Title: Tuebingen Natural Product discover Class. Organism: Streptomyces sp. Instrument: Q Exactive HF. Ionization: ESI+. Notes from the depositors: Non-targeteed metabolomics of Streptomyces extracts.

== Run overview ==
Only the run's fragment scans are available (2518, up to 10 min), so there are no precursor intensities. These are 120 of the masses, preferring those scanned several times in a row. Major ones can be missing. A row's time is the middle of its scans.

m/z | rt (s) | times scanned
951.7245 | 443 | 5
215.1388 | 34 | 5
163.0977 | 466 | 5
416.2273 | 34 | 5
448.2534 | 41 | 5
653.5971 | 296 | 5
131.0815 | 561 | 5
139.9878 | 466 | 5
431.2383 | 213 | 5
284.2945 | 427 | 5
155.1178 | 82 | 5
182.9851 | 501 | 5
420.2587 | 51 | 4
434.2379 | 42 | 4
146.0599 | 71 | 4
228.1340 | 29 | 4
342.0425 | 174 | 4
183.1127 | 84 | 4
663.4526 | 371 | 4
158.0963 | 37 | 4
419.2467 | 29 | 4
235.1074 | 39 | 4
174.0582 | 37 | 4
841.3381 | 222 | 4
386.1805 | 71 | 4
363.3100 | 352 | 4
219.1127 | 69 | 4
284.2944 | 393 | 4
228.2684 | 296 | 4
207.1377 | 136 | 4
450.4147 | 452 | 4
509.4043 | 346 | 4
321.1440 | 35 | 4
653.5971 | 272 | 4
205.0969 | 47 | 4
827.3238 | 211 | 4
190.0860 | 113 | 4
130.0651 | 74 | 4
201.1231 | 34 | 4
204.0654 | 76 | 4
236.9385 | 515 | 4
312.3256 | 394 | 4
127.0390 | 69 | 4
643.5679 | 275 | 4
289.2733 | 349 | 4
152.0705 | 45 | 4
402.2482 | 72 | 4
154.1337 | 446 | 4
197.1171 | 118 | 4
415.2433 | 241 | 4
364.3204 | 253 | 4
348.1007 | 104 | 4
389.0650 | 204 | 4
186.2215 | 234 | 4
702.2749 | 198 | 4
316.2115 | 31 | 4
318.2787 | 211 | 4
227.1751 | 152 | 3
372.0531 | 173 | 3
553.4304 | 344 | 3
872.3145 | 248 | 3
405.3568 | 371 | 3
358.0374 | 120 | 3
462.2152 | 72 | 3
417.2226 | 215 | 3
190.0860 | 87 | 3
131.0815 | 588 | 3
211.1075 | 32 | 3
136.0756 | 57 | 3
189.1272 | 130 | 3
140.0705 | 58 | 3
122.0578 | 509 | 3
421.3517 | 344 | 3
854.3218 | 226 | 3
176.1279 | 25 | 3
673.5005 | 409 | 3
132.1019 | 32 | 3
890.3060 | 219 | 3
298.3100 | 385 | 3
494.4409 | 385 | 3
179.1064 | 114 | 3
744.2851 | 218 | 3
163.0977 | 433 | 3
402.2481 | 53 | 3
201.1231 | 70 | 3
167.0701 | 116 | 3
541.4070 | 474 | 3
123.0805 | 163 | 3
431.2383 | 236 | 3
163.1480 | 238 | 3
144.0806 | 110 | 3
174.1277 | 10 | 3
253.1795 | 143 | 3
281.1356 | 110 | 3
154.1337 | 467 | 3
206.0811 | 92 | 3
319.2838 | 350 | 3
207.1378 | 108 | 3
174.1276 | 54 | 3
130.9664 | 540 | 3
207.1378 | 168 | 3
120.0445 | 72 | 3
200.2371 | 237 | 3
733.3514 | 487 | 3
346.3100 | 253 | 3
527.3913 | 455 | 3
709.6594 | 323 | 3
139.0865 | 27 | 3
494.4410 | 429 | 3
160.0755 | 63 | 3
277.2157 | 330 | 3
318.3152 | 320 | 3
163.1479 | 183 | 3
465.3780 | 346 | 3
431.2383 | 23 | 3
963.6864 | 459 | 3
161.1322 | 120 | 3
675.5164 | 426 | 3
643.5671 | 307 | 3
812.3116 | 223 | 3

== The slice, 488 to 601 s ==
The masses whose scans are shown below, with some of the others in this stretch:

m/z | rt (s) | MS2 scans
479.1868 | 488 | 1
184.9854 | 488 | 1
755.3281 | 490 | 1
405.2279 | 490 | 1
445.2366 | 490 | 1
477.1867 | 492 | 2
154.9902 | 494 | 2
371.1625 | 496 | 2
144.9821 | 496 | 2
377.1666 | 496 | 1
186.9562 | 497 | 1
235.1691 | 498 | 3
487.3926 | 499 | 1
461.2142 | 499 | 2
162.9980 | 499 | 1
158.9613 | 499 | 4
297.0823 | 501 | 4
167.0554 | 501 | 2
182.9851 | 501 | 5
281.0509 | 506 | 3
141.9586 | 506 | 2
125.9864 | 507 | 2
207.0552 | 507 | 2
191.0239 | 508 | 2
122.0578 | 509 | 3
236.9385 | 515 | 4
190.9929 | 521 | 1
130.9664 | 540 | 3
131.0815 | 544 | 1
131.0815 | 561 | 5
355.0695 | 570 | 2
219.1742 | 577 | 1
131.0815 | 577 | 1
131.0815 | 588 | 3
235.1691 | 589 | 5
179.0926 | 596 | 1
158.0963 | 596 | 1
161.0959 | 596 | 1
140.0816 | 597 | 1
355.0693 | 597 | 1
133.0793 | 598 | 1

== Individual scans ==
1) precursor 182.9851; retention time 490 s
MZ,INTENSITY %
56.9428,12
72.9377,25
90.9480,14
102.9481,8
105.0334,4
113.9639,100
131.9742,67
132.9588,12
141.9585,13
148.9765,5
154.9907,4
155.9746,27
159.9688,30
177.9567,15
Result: Reads as inorganic or metal-containing ion.

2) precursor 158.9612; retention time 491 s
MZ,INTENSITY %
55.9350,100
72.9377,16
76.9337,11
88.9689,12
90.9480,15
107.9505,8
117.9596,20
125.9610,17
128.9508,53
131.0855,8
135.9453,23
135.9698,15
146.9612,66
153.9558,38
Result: Reads as inorganic or metal-containing ion.

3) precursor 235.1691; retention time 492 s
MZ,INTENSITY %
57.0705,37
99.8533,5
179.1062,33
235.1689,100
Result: Likely 3,5-Ditert-butyl-4-hydroxybenzaldehyde, CC(C)(C)c1cc(C=O)cc(C(C)(C)C)c1O or a close isomer (C15H22O2, [M+H]+).
Ranked candidates for C15H22O2 [M+H]+:
- 48% 3,5-Ditert-butyl-4-hydroxybenzaldehyde, CC(C)(C)c1cc(C=O)cc(C(C)(C)C)c1O
- 12% 3,5-Di-tert-butylsalicylaldehyde, CC(C)(C)c1cc(C=O)c(O)c(C(C)(C)C)c1
- 40% other
Fragment ions:
- m/z 57.0705 C4H9+
- m/z 179.1062 C11H15O2+ loss of C4H8
- m/z 235.1689 C15H23O2+ precursor

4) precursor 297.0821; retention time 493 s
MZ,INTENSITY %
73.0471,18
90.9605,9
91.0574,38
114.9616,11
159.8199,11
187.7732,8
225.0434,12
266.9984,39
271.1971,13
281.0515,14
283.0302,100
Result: Probably not a sample metabolite as such: iron adduct ion, FeC10H25O4S+.

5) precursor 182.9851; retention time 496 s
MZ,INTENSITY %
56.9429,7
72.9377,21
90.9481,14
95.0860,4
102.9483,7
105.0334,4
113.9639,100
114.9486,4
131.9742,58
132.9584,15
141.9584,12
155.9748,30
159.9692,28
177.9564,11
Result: Reads as inorganic or metal-containing ion.

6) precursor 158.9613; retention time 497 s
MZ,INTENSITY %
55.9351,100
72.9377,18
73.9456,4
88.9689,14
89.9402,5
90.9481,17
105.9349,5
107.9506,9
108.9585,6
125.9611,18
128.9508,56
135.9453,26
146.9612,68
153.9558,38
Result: Reads as salt cluster ion.

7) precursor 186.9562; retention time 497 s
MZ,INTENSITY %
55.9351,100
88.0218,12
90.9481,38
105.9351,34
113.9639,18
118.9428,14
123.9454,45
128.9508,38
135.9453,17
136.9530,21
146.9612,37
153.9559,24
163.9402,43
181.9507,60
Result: Reads as inorganic or metal-containing ion.

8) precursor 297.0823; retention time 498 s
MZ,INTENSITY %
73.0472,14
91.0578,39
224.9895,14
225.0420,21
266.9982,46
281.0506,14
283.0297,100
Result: Probably not a sample metabolite as such: iron adduct ion, FeC10H25O4S+.

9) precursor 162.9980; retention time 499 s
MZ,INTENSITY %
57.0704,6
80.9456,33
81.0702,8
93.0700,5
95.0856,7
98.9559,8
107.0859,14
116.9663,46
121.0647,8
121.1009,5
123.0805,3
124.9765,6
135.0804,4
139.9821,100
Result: Reads as inorganic or metal-containing ion.

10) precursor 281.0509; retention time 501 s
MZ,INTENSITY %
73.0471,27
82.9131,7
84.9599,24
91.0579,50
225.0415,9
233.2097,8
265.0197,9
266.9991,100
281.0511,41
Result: Reads as siloxane background ion.

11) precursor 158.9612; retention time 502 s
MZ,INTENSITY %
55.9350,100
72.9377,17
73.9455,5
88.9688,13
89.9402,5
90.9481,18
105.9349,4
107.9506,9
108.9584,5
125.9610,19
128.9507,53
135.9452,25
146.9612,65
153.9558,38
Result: Reads as inorganic or metal-containing ion.

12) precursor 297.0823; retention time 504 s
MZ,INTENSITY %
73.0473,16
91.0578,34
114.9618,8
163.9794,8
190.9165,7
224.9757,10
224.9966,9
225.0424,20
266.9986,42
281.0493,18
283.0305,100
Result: Probably not a sample metabolite as such: iron adduct ion, FeC10H25O4S+.

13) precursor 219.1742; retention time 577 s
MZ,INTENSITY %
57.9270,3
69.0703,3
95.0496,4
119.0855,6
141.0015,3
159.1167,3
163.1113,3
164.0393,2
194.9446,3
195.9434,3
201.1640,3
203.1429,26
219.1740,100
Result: Composition C15H23O+; not identified further.
Fragment ions:
- m/z 69.0703 C5H9+
- m/z 95.0496 C6H7O+
- m/z 119.0855 C9H11+
- m/z 159.1167 C12H15+ loss of C3H8O
- m/z 163.1113 C11H15O+ loss of C4H8
- m/z 201.1640 C15H21+ loss of H2O
- m/z 203.1429 C14H19O+ loss of CH4
- m/z 219.1740 C15H23O+ precursor

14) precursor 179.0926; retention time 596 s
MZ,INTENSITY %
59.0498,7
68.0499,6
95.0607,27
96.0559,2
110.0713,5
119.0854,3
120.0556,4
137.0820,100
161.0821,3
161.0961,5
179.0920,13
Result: Composition C8H11N4O+; not identified further.
Fragment ions:
- m/z 59.0498 C3H7O+
- m/z 68.0499 C4H6N+
- m/z 95.0607 C5H7N2+ loss of C3H4N2O
- m/z 110.0713 C5H8N3+ loss of C3H3NO
- m/z 137.0820 C6H9N4+ loss of C2H2O
- m/z 179.0920 C8H11N4O+ precursor

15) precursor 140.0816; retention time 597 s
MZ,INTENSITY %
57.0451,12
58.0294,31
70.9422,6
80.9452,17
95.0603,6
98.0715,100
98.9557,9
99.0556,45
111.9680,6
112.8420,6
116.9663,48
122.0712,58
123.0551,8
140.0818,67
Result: Composition C6H10N3O+; not identified further. Likely class: Organonitrogen compounds.
Fragment ions:
- m/z 57.0451 C2H5N2+ loss of C4H5NO
- m/z 58.0294 C2H4NO+ loss of C4H6N2
- m/z 95.0603 C5H7N2+ loss of CH3NO
- m/z 98.0715 C4H8N3+ loss of C2H2O
- m/z 99.0556 C4H7N2O+ loss of C2H3N
- m/z 122.0712 C6H8N3+ loss of H2O
- m/z 123.0551 C6H7N2O+ loss of NH3
- m/z 140.0818 C6H10N3O+ precursor

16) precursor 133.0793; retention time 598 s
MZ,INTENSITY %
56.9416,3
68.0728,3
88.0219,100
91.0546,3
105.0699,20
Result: C5H13N2S+; most likely C5H12N2S as [M+H]+. No structure assigned. Likely class: Thioureas.
Ranked candidates for C5H12N2S [M+H]+:
- 43% Tetramethylthiourea, CN(C)C(=S)N(C)C
- 57% other
Fragment ions:
- m/z 88.0219 C3H6NS+ loss of C2H7N

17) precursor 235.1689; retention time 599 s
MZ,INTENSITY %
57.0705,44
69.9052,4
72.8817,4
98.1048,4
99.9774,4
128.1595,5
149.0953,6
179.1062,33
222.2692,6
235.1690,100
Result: C15H23O2+; most likely C15H22O2 as [M+H]+. No structure assigned.
Ranked candidates for C15H22O2 [M+H]+:
- 47% 3,5-Ditert-butyl-4-hydroxybenzaldehyde, CC(C)(C)c1cc(C=O)cc(C(C)(C)C)c1O
- 5% 3,5-Di-tert-butylsalicylaldehyde, CC(C)(C)c1cc(C=O)c(O)c(C(C)(C)C)c1
- 48% other
Fragment ions:
- m/z 57.0705 C4H9+
- m/z 179.1062 C11H15O2+ loss of C4H8
- m/z 235.1690 C15H23O2+ precursor

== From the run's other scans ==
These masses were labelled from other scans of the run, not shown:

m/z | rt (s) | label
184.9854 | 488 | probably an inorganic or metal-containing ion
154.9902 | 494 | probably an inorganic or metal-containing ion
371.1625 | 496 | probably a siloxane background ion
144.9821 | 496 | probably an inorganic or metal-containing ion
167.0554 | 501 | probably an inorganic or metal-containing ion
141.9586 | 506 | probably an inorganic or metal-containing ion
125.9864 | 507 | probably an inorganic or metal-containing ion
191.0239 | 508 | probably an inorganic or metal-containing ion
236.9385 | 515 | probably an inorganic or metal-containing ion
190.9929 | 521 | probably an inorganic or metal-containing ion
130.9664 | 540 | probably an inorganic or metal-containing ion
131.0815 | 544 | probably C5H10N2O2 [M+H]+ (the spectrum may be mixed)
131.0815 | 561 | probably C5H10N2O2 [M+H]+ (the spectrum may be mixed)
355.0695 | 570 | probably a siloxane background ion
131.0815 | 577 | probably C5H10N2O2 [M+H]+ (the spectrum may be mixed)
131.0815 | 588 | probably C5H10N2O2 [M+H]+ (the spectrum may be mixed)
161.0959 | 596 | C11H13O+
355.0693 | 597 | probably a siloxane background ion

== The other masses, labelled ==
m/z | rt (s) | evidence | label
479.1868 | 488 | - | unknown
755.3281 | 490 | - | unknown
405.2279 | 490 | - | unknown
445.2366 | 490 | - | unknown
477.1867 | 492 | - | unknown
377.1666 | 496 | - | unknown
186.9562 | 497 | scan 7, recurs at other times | probably an inorganic or metal-containing ion (perhaps background, or a peak's tail)
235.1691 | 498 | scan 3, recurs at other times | likely 3,5-Ditert-butyl-4-hydroxybenzaldehyde or an isomer, C15H22O2 [M+H]+, usually a lab contaminant (perhaps background, or a peak's tail)
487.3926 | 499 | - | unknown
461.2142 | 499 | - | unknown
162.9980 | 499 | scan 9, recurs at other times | probably an inorganic or metal-containing ion (perhaps background, or a peak's tail)
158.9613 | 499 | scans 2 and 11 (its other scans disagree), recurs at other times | probably an inorganic or metal-containing ion (perhaps background, or a peak's tail)
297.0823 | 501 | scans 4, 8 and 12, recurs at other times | probably an iron adduct ion (perhaps background, or a peak's tail)
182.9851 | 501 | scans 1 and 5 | probably an inorganic or metal-containing ion
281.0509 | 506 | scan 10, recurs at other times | probably a siloxane background ion (perhaps background, or a peak's tail)
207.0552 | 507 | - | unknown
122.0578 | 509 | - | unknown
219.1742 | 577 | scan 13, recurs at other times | C15H23O+ (perhaps background, or a peak's tail)
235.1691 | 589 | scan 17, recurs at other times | probably C15H22O2 [M+H]+ (perhaps background, or a peak's tail)
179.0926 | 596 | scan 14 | C8H11N4O+
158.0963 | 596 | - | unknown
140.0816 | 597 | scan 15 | C6H10N3O+
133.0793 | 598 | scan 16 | probably C5H12N2S [M+H]+